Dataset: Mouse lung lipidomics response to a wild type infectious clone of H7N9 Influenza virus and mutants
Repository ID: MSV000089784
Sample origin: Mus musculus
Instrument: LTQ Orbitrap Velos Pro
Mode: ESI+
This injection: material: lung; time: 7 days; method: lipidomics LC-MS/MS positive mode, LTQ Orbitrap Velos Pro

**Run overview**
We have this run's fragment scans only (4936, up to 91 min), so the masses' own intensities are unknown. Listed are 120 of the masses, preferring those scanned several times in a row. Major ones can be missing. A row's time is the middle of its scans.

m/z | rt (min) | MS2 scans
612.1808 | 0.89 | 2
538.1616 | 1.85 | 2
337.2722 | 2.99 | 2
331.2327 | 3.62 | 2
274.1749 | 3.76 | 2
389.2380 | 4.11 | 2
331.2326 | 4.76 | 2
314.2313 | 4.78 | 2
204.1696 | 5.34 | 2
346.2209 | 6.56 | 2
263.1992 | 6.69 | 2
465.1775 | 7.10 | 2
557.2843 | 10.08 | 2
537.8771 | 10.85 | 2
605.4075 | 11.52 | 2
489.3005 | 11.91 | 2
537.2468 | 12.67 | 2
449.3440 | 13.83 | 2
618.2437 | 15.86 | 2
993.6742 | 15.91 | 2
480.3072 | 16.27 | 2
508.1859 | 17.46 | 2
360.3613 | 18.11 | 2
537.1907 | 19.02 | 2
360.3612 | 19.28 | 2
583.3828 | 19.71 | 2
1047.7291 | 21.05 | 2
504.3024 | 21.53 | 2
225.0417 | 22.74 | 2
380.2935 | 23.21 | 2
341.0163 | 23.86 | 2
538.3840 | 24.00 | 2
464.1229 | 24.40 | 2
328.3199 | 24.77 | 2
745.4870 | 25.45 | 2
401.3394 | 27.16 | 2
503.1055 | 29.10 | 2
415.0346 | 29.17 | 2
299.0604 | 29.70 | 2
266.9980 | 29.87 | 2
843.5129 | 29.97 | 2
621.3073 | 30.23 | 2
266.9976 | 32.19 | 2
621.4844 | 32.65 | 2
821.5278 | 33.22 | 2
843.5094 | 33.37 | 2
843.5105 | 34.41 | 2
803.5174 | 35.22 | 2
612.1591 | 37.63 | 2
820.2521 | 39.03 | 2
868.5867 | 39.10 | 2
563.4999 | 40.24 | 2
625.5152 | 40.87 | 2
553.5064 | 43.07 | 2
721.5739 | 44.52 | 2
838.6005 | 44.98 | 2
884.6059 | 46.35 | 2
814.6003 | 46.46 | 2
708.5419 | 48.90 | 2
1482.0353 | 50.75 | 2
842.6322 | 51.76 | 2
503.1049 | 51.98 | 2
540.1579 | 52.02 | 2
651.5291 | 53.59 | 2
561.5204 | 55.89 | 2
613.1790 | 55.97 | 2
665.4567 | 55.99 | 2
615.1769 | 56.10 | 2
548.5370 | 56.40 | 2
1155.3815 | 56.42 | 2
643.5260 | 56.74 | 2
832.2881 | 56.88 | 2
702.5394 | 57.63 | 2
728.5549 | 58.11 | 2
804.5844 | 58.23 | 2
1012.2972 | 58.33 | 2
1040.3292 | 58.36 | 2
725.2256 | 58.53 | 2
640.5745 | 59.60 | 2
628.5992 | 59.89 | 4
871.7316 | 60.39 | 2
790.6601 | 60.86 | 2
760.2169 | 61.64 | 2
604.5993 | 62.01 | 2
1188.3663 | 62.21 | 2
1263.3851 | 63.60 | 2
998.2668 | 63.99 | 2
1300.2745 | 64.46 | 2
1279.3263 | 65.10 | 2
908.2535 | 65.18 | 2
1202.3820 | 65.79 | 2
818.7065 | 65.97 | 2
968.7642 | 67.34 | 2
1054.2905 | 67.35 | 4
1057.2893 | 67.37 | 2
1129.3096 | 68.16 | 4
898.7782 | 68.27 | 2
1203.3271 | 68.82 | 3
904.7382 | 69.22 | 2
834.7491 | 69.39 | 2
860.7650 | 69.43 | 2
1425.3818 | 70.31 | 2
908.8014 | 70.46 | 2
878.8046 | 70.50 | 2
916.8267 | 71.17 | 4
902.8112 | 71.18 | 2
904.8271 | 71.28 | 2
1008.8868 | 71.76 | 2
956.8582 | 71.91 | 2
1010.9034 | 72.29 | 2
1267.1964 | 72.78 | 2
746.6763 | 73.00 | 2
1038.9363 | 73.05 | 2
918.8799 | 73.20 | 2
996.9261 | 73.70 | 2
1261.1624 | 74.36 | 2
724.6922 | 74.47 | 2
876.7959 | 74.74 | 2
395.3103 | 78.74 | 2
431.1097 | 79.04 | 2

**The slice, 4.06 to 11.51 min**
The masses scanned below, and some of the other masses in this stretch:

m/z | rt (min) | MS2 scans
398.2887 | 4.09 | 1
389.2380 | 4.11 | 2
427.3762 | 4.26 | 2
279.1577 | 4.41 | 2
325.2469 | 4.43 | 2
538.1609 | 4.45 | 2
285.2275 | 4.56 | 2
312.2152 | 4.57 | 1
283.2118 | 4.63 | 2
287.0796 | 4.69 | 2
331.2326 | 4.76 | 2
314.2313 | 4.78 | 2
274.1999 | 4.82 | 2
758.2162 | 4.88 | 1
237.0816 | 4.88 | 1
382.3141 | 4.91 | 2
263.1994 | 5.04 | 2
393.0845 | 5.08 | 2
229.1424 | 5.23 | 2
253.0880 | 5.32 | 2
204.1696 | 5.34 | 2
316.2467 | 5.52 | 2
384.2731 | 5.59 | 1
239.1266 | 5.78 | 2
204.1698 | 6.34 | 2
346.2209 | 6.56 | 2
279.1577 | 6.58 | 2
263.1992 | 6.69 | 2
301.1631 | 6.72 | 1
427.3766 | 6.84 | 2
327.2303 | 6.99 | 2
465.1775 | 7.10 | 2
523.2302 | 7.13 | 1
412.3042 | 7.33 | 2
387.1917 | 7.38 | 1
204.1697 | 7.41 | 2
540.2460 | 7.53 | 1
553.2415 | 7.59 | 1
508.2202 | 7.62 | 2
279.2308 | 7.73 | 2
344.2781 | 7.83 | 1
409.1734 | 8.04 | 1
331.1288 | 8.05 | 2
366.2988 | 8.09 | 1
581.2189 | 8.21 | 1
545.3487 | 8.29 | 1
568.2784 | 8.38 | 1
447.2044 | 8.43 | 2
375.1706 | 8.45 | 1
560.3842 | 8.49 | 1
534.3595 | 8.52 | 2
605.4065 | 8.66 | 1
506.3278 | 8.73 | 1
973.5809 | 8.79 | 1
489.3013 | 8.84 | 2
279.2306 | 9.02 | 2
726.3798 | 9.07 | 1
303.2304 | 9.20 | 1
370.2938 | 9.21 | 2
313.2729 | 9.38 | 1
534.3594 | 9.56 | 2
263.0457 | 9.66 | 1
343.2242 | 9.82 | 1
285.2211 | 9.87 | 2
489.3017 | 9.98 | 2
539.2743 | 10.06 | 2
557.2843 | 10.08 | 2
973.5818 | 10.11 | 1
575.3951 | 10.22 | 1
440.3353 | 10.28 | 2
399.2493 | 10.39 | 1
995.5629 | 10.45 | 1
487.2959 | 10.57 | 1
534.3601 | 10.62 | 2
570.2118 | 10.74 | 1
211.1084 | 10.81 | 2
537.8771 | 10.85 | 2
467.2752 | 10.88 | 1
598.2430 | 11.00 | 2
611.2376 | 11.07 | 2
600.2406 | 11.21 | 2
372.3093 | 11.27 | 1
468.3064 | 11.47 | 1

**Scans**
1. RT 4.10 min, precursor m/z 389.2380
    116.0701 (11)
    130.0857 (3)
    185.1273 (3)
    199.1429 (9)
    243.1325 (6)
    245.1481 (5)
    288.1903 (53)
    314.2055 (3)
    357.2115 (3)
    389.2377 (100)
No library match. Candidate ion formulas, none certain: C17H33N4O6+ 0.45. Small ions: 130.0857 C6H12NO2+, 116.0701 C5H10NO2+.

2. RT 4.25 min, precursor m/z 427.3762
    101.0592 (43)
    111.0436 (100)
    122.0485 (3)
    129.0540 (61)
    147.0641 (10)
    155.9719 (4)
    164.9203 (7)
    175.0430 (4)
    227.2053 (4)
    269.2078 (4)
Likely formula C26H50O4 ([M+H]+, ion C26H51O4+). (p = 0.99). Class: Fatty Acyls.
Peak assignments:
  101.0592: C5H9O2+
  111.0436: C6H7O2+
  129.0540: C6H9O3+
  147.0641: C6H11O4+
Structure candidates for C26H50O4 [M+H]+, most likely first:
  bis(8-methylnonyl) hexanedioate, CC(C)CCCCCCCOC(=O)CCCCC(=O)OCCCCCCCC(C)C: 21%
  didecyl hexanedioate, CCCCCCCCCCOC(=O)CCCCC(=O)OCCCCCCCCCC: 8%
  bis(5-methyl-2-propan-2-ylhexyl) hexanedioate, CC(C)CCC(COC(=O)CCCCC(=O)OCC(CCC(C)C)C(C)C)C(C)C: 3%
  none of these: 68%

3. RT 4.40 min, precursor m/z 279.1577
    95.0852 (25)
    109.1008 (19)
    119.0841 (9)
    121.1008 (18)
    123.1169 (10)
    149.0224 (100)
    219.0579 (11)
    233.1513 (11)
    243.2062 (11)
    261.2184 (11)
Likely formula C16H22O4 ([M+H]+, ion C16H23O4+). (p = 0.85).
Peak assignments:
  95.0852: C7H11+
  109.1008: C8H13+
  119.0841: C9H11+
  121.1008: C9H13+
  123.1169: C9H15+
  149.0224: C8H5O3+
Structure candidates for C16H22O4 [M+H]+, most likely first:
  Dibutyl phthalate, CCCCOC(=O)c1ccccc1C(=O)OCCCC: 9%
  Octyl hydrogen phthalate, CCCCCCCCOC(=O)c1ccccc1C(=O)O: 3%
  Diisobutyl phthalate, CC(C)COC(=O)c1ccccc1C(=O)OCC(C)C: 3%
  none of these: 85%

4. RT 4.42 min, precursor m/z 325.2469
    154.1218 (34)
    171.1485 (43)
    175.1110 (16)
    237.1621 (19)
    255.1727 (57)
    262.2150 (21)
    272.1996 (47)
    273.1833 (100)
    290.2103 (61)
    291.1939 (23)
Tentative composition C18H33N2O3+. This spectrum alone may not be enough to confirm it. (p = 0.69).
Peak assignments:
  154.1218: C9H16NO+
  171.1485: C9H19N2O+
  175.1110: C12H15O+
  262.2150: C17H28NO+ (loss of CH5NO2)
  272.1996: C18H26NO+ (loss of 2 H2O + NH3)
  290.2103: C18H28NO2+ (loss of H2O + NH3)

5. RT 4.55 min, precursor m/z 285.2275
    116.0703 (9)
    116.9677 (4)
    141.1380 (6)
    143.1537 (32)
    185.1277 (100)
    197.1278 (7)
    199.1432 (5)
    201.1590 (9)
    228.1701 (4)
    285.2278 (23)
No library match. Candidate ion formulas, none certain: C14H29N4O2+ 0.14. Small ions: 143.1537 C8H19N2+, 141.1380 C8H17N2+, 116.0703 C5H10NO2+.

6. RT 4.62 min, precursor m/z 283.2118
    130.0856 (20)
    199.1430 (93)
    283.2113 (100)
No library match. Candidate ion formulas, none certain: C14H27N4O2+ 0.63. If right, neutral C14H26N4O2, [M+H]+. Assuming C14H27N4O2+: assigned product ions: 199.1430 C10H19N2O2+, 130.0856 C6H12NO2+.

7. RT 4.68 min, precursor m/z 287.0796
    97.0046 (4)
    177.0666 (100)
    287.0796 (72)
Tentative composition C9H21O6P2+. (p = 0.67).
Peak assignments:
  177.0666: C7H14O3P+
  287.0796: C9H21O6P2+ (precursor)
Structure candidates for C9H20O6P2 [M+H]+, most likely first:
  CCC1(COP(C)(=O)OC)COP(C)(=O)OC1: 47%
  none of these: 53%

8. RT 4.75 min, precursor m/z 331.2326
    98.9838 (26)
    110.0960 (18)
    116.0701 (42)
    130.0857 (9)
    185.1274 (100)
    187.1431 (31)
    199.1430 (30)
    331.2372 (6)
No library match. Candidate ion formulas, none certain: C15H31N4O4+ 0.69. If right, neutral C15H30N4O4, [M+H]+. Assuming C15H31N4O4+: peaks explained: 199.1430 C10H19N2O2+, 187.1431 C9H19N2O2+, 185.1274 C9H17N2O2+, 130.0857 C6H12NO2+, 116.0701 C5H10NO2+, 110.0960 C7H12N+.

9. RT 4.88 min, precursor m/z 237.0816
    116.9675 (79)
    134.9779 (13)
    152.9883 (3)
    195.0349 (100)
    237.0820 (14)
Likely inorganic or metal-containing ion. (p = 0.93)

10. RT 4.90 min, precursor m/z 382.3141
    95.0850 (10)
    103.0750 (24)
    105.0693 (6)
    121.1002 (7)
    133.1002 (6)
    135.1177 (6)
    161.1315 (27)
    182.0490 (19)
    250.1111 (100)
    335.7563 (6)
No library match. No confident formula. Small ions: 161.1315 C12H17+, 133.1002 C10H13+, 121.1002 C9H13+, 105.0693 C8H9+, 103.0750 C5H11O2+, 95.0850 C7H11+.

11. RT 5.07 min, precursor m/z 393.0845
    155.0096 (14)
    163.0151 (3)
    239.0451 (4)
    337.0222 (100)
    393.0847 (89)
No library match. Candidate ion formulas, none certain: C15H23O8P2+ 0.42. Mass differences fit C4H8 to 337.0222.

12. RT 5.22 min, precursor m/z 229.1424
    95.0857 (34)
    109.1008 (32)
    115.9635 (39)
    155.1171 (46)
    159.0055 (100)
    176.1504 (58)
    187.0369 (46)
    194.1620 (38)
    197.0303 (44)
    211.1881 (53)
Tentative composition C12H21O4+. This ion alone may not settle the call.

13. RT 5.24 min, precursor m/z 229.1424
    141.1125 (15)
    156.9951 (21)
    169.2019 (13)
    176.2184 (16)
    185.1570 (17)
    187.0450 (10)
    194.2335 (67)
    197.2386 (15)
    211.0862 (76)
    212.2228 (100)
Tentative composition C12H21O4+. This ion alone may not settle the call. Some main peaks are unassigned, so the spectrum may be mixed.

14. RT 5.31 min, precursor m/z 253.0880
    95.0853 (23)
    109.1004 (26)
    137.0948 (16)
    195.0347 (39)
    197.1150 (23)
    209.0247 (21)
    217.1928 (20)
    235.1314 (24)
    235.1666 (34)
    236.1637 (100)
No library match. No confident formula. Small ions: 109.1004 C8H13+, 95.0853 C7H11+.

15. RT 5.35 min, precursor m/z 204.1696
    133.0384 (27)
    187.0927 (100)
Composition C9H22N3O2+; not identified further. This scan alone may not settle the call. Some main peaks are unassigned, so the spectrum may be mixed.

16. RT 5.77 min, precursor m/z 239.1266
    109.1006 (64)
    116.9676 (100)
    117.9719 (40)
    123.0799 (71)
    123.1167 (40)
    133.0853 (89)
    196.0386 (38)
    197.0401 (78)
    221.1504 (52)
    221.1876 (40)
Tentative composition C13H19O4+.

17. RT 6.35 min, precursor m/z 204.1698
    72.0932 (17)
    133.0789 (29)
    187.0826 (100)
Composition C9H22N3O2+; not identified further. This scan alone may not settle the call. Some main peaks are unassigned, so the spectrum may be mixed.

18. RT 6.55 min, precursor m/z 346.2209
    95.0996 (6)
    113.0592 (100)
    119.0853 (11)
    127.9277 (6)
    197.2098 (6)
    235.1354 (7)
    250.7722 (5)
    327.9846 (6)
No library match. Candidate ion formulas, none certain: C17H32NO6+ 0.25. Small ions: 119.0853 C9H11+, 113.0592 C6H9O2+.

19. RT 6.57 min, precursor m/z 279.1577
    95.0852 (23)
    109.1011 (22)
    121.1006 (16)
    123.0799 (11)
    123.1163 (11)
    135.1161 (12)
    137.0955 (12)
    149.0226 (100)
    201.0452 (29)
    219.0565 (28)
Likely formula C16H22O4 ([M+H]+, ion C16H23O4+). (p = 0.97).
Peak assignments:
  95.0852: C7H11+
  109.1011: C8H13+
  121.1006: C9H13+
  123.0799: C8H11O+
  123.1163: C9H15+
  135.1161: C10H15+
  137.0955: C9H13O+
  149.0226: C8H5O3+

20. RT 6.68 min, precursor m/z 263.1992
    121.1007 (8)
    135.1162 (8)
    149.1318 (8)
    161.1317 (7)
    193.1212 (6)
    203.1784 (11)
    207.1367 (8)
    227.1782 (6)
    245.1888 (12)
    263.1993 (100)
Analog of FA 18:3; mass difference -16.0313, -CH4. (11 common, 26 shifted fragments) Ion C17H27O2+, neutral C17H26O2. The formula is firmer than the structure.
Peak assignments:
  121.1007: C9H13+
  135.1162: C10H15+
  149.1318: C11H17+
  161.1317: C12H17+
  193.1212: C12H17O2+ (loss of C5H10)
  203.1784: C15H23+ (loss of C2H4O2)
  207.1367: C13H19O2+ (loss of C4H8)
  227.1782: C17H23+ (loss of 2 H2O)
  245.1888: C17H25O+ (loss of H2O)
  263.1993: C17H27O2+ (precursor)

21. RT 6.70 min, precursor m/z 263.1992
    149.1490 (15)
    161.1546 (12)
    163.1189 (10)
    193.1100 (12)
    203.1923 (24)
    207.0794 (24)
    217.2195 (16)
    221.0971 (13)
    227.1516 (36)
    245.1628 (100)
Composition C17H27O2+; not identified further. This scan alone may not settle the call. Some main peaks are unassigned, so the spectrum may be mixed.

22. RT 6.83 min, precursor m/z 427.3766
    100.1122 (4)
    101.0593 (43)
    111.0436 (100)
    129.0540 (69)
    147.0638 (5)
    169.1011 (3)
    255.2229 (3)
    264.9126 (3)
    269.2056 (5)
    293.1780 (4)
Likely formula C26H50O4 ([M+H]+, ion C26H51O4+). (p = 0.99). Class: Fatty Acyls.
Peak assignments:
  101.0593: C5H9O2+
  111.0436: C6H7O2+
  129.0540: C6H9O3+
  147.0638: C6H11O4+
Structure candidates for C26H50O4 [M+H]+, most likely first:
  bis(8-methylnonyl) hexanedioate, CC(C)CCCCCCCOC(=O)CCCCC(=O)OCCCCCCCC(C)C: 21%
  didecyl hexanedioate, CCCCCCCCCCOC(=O)CCCCC(=O)OCCCCCCCCCC: 8%
  bis(5-methyl-2-propan-2-ylhexyl) hexanedioate, CC(C)CCC(COC(=O)CCCCC(=O)OCC(CCC(C)C)C(C)C)C(C)C: 3%
  none of these: 68%

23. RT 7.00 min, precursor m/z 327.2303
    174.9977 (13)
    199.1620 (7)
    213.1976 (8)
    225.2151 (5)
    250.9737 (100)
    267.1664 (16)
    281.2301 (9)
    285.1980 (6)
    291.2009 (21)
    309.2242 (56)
Tentative composition C22H31O2+. Some main peaks are unassigned, so the spectrum may be mixed.

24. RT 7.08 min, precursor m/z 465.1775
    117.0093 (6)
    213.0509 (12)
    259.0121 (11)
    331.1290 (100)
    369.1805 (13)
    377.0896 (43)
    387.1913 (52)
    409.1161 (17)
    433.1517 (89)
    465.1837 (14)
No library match. Candidate ion formulas, none certain: C20H35O8P2+ 0.58. If right, neutral C20H34O8P2, [M+H]+. Assuming C20H35O8P2+: assigned ions: 433.1517 C19H31O7P2+, 409.1161 C16H27O8P2+, 377.0896 C15H23O7P2+, 369.1805 C19H30O5P+, 259.0121 C6H13O7P2+. Mass differences fit CH4O to 433.1517, C4H8 to 409.1161.

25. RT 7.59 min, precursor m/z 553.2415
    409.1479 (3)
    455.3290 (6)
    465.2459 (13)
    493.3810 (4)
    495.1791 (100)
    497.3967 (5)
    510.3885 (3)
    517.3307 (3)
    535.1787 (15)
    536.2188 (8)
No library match. Candidate ion formulas, none certain: C32H33N4O5+ 0.46.

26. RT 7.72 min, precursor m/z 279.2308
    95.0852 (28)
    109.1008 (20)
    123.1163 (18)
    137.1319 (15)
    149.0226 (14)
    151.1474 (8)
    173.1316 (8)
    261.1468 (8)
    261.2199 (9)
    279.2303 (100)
Composition C18H31O2+; not identified further. (p = 1.00).
Peak assignments:
  95.0852: C7H11+
  109.1008: C8H13+
  123.1163: C9H15+
  137.1319: C10H17+
  151.1474: C11H19+
  261.2199: C18H29O+ (loss of H2O)
  279.2303: C18H31O2+ (precursor)

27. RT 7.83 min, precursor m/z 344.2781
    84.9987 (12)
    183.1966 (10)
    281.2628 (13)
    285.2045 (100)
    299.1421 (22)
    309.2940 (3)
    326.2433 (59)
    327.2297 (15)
Composition C19H38NO4+; not identified further. (p = 0.96).
Peak assignments:
  285.2045: C16H29O4+ (loss of C3H9N)

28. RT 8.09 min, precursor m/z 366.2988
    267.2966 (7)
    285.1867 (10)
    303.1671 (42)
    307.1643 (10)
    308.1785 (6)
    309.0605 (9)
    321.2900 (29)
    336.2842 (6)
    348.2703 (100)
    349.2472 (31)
Tentative composition C22H40NO3+. Some main peaks are unassigned, so the spectrum may be mixed.

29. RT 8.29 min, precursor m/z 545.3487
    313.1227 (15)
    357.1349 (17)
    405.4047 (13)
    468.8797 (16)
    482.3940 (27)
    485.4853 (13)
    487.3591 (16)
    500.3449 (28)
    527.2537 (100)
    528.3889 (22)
Tentative composition C31H50N2O4P+. This ion alone may not settle the call. Some main peaks are unassigned, so the spectrum may be mixed.

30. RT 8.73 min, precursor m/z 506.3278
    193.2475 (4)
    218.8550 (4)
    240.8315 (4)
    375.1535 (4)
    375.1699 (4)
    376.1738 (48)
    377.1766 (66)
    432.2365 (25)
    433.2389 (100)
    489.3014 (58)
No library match. No confident formula. Mass differences fit NH3 to 489.3014.

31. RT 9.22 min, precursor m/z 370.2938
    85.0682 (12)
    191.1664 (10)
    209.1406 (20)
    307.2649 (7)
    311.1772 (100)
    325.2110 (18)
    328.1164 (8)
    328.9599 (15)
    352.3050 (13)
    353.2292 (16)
Composition C21H40NO4+; not identified further. This scan alone may not settle the call. Some main peaks are unassigned, so the spectrum may be mixed.

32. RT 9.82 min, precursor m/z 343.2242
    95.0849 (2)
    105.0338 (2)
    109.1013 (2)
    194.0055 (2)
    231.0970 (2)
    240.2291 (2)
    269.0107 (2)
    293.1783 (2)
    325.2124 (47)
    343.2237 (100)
Tentative composition C20H32NaO3+. (p = 0.65).
Peak assignments:
  95.0849: C7H11+
  325.2124: C20H30NaO2+ (loss of H2O)
  343.2237: C20H32NaO3+ (precursor)
Structure candidates for C20H32O3 [M+Na]+, most likely first:
  Isonerylgeraniol-18-oic acid, CC(C)=CCCC(=CCCC(C)=CCCC(C)=CCO)C(=O)O: 4%
  CC(C)=CCCC(=CCCC(C=O)=CCCC(C)=CCO)CO: 4%
  omega-hydroxygeranylgeranic acid, CC(=CCCC(C)=CCCC(C)=CCCC(C)=CC(=O)O)CO: 3%
  none of these: 89%

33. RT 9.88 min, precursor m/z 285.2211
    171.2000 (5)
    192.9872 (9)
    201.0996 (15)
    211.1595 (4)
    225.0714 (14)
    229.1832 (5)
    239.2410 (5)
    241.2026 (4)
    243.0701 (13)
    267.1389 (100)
Tentative composition C20H29O+. This scan alone may not settle the call. Some main peaks are unassigned, so the spectrum may be mixed.

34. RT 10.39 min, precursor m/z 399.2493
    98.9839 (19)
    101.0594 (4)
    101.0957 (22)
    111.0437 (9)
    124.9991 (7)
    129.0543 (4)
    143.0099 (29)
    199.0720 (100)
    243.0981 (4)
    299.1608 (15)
Likely Tri(butoxyethyl)phosphate, CCCCOCCOP(=O)(OCCOCCCC)OCCOCCCC or a close isomer (C18H39O7P, [M+H]+). (p = 0.90).
Peak assignments:
  98.9839: H4O4P+
  101.0594: C5H9O2+
  101.0957: C6H13O+
  111.0437: C6H7O2+
  124.9991: C2H6O4P+
  129.0543: C6H9O3+
  143.0099: C2H8O5P+
  199.0720: C6H16O5P+
  243.0981: C8H20O6P+
  299.1608: C12H28O6P+
Structure candidates for C18H39O7P [M+H]+, most likely first:
  Tri(butoxyethyl)phosphate, CCCCOCCOP(=O)(OCCOCCCC)OCCOCCCC: 45%
  none of these: 55%

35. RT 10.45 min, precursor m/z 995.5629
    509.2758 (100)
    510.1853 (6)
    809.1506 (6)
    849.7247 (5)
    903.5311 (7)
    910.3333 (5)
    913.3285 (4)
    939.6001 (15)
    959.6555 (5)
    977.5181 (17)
Likely formula C29H43O4P ([2M+Na]+, ion C58H86NaO8P2+). This ion alone may not settle the call. (p = 0.74)

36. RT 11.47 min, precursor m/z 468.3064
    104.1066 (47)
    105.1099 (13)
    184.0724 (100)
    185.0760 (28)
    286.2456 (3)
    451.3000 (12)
[M+H]+ of LPC 14:0, C22H46NO7P (rule-based lipid annotation).
Peak assignments:
  104.1066: C5H14NO+
  184.0724: C5H15NO4P+

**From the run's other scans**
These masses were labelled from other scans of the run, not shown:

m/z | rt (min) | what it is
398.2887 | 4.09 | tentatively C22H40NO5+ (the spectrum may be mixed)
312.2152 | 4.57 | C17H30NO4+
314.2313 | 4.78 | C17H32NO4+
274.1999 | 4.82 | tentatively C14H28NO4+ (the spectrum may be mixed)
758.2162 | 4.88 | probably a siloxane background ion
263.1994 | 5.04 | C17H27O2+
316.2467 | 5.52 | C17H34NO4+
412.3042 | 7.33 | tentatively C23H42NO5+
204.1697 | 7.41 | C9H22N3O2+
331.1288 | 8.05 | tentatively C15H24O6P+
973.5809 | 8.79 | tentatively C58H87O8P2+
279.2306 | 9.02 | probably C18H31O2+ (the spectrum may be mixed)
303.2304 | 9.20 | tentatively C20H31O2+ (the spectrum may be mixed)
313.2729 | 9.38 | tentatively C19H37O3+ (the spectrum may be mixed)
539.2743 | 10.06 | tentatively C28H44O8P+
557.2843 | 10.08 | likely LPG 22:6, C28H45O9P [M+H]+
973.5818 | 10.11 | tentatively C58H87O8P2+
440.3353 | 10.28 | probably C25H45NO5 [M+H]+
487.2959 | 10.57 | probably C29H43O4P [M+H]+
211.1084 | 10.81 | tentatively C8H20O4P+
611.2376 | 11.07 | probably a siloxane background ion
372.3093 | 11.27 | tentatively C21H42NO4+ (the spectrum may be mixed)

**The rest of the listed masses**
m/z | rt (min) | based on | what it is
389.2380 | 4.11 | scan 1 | no label
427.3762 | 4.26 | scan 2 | probably C26H50O4 [M+H]+
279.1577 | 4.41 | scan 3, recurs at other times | probably C16H22O4 [M+H]+ (perhaps background, or a peak's tail)
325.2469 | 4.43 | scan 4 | tentatively C18H33N2O3+
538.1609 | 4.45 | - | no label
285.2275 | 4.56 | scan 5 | no label
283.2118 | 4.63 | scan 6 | no label
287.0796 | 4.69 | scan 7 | tentatively C9H21O6P2+
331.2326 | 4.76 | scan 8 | no label
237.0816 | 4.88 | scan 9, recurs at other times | probably an inorganic or metal-containing ion (perhaps background, or a peak's tail)
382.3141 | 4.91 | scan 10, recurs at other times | no label (perhaps background, or a peak's tail)
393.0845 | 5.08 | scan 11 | no label
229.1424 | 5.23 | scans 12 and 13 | tentatively C12H21O4+
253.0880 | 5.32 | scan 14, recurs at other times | no label (perhaps background, or a peak's tail)
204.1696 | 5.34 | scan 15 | probably C9H22N3O2+ (the spectrum may be mixed)
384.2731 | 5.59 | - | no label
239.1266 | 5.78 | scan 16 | tentatively C13H19O4+
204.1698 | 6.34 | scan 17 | probably C9H22N3O2+ (the spectrum may be mixed)
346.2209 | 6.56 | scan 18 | no label
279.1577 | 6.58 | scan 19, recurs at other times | probably C16H22O4 [M+H]+ (perhaps background, or a peak's tail)
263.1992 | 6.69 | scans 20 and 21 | C17H27O2+
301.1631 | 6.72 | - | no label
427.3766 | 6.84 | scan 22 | probably C26H50O4 [M+H]+
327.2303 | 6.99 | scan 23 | tentatively C22H31O2+ (the spectrum may be mixed)
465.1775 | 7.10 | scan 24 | no label
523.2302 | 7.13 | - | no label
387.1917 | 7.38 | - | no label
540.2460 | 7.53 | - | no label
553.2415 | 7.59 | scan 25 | no label
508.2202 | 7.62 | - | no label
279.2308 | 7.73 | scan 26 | C18H31O2+
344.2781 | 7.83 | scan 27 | C19H38NO4+
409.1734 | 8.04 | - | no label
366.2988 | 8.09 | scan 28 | tentatively C22H40NO3+ (the spectrum may be mixed)
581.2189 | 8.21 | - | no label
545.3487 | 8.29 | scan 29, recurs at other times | tentatively C31H50N2O4P+ (the spectrum may be mixed) (perhaps background, or a peak's tail)
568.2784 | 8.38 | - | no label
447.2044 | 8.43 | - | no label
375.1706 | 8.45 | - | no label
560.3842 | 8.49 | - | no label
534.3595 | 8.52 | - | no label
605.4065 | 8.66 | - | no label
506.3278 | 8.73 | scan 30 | no label
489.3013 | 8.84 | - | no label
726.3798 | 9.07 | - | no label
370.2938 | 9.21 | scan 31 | probably C21H40NO4+ (the spectrum may be mixed)
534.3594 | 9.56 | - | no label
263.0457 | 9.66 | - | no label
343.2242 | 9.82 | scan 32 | tentatively C20H32NaO3+
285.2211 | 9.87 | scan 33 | tentatively C20H29O+ (the spectrum may be mixed)
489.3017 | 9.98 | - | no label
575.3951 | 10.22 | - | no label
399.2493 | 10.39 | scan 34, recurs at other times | likely Tri(butoxyethyl)phosphate or an isomer, C18H39O7P [M+H]+, usually a lab contaminant (perhaps background, or a peak's tail)
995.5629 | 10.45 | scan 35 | probably C29H43O4P [2M+Na]+
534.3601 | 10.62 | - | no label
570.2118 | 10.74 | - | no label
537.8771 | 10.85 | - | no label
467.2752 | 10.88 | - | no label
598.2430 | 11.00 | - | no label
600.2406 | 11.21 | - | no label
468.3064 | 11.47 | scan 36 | LPC 14:0, C22H46NO7P [M+H]+